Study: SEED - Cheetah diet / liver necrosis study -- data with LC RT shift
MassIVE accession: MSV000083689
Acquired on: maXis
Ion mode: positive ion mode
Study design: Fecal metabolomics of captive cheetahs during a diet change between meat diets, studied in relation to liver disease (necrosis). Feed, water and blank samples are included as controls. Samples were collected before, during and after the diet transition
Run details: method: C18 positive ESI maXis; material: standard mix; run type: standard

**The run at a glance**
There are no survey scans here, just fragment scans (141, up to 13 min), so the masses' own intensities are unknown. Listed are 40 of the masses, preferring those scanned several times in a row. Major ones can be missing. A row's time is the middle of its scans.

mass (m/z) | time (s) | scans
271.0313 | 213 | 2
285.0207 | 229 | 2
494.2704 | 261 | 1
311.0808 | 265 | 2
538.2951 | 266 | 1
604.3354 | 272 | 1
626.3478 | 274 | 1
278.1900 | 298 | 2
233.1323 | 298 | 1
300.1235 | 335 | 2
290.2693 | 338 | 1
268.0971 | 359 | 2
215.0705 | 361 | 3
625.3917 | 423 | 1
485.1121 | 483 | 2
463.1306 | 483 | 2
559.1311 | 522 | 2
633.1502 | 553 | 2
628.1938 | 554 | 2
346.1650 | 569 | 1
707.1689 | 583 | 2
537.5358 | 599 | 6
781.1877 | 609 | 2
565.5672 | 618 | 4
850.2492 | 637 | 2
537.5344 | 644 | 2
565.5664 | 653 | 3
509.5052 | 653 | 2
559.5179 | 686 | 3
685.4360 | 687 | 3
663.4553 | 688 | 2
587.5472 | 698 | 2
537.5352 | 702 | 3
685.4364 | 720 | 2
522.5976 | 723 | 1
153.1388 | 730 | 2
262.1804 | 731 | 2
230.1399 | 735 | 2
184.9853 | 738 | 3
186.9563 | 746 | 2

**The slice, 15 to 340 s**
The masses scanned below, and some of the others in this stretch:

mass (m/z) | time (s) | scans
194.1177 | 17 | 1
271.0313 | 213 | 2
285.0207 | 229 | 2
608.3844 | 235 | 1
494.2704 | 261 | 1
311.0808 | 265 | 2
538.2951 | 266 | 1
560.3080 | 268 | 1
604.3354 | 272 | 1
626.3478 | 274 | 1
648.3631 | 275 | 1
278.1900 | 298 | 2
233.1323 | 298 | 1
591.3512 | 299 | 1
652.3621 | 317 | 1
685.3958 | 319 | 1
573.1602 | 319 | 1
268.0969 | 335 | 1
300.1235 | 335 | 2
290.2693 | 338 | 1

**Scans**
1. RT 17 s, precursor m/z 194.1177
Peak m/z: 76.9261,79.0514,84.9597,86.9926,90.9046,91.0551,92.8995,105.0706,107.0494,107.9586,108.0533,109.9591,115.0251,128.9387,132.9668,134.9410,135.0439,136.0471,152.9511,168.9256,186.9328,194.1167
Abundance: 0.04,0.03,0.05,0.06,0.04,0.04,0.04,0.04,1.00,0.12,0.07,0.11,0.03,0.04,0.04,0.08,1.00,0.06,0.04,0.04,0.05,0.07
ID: The ion is C11H16NO2+. A better scan would help confirm this.
Peak assignments:
91.0551 C7H7+
105.0706 C8H9+ (loss of C3H7NO2)
107.0494 C7H7O+ (loss of C4H9NO)
135.0439 C8H7O2+ (loss of C3H9N)
194.1167 C11H16NO2+ (precursor)

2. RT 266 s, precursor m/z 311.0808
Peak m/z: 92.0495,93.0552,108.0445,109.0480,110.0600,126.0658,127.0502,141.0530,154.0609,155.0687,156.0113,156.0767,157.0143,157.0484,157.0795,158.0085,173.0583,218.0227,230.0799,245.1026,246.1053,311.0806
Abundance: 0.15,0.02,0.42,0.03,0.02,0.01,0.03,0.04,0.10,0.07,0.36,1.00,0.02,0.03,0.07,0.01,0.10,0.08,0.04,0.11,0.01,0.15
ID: [M+H]+ of C12H14N4O4S, probably Sulfadimethoxine, COc1cc(NS(=O)(=O)c2ccc(N)cc2)nc(OC)n1.
Possible structures for C12H14N4O4S [M+H]+ (probability):
0.79 Sulfadimethoxine, COc1cc(NS(=O)(=O)c2ccc(N)cc2)nc(OC)n1
0.09 sulphamoprine, COc1cc(OC)nc(NS(=O)(=O)c2ccc(N)cc2)n1
0.05 Sulfadoxine, COc1ncnc(NS(=O)(=O)c2ccc(N)cc2)c1OC
0.07 other
Peak assignments:
92.0495 C6H6N+ (*c1ccc(N)cc1)
108.0445 C6H6NO+
154.0609 C6H8N3O2+ (*Nc1cc(OC)nc(OC)n1)
156.0113 C6H6NO2S+ (*S(=O)(=O)c1ccc(N)cc1)
156.0767 C6H10N3O2+ (*Nc1cc(OC)nc(OC)n1)
218.0227 C6H8N3O4S+ (*S(=O)(=O)Nc1cc(OC)nc(OC)n1)
245.1026 C12H13N4O2+ (loss of H2O2S)
311.0806 C12H15N4O4S+ (precursor)

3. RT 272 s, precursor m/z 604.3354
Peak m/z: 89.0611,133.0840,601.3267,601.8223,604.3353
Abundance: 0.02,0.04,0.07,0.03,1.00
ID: Ion formula probably C27H50N5O8S+. A better scan would help confirm this.

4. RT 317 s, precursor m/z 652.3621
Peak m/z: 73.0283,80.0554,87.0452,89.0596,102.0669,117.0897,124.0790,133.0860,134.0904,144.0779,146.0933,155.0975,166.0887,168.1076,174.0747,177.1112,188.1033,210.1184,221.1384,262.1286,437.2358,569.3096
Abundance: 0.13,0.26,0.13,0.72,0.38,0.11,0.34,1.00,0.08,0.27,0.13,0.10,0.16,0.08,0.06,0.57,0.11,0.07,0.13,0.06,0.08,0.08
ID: Small ions: 133.0860 C6H13O3+, 89.0596 C4H9O2+, 73.0283 C3H5O2+.

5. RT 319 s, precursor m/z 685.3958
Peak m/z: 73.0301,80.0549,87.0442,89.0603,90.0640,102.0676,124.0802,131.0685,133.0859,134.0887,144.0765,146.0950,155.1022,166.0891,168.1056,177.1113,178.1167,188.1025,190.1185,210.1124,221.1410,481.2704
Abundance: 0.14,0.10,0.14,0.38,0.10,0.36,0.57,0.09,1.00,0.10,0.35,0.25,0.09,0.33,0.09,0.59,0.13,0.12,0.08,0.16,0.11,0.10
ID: Small ions: 144.0765 C5H10N3O2+, 133.0859 C6H13O3+, 89.0603 C4H9O2+, 87.0442 C4H7O2+.

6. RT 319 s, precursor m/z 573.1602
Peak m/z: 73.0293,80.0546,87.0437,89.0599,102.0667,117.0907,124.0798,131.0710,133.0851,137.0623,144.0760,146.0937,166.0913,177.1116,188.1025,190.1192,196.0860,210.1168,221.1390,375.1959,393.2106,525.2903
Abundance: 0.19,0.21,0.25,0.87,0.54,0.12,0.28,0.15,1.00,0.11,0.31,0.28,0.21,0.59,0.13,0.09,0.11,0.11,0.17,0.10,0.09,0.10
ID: Small ions: 131.0710 C6H11O3+, 89.0599 C4H9O2+, 87.0437 C4H7O2+.

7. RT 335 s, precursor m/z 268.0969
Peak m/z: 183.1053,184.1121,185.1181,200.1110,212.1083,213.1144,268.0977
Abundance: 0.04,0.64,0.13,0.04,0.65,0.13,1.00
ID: The ion is C16H14NO3+. A better scan would help confirm this.

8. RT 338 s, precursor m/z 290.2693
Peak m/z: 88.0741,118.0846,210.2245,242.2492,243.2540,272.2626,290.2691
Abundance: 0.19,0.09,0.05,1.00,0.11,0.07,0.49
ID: Ion formula probably C16H36NO3+.

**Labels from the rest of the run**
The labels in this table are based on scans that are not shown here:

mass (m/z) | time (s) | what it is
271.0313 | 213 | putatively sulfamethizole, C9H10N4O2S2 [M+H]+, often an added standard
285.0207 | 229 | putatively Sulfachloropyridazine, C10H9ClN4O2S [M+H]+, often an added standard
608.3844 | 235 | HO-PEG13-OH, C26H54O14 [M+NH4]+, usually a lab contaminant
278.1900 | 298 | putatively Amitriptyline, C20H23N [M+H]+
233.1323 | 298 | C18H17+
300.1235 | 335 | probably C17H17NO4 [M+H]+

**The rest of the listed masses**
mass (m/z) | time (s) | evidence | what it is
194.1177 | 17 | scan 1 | probably C11H16NO2+
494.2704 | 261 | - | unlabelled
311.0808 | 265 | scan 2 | likely Sulfadimethoxine, C12H14N4O4S [M+H]+, often an added standard
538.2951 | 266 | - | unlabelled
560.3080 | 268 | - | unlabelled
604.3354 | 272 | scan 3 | tentatively C27H50N5O8S+
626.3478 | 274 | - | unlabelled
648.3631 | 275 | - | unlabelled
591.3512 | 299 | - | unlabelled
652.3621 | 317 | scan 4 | unlabelled
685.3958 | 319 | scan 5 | unlabelled
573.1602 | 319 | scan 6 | unlabelled
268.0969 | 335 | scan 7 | probably C16H14NO3+
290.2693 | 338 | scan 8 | tentatively C16H36NO3+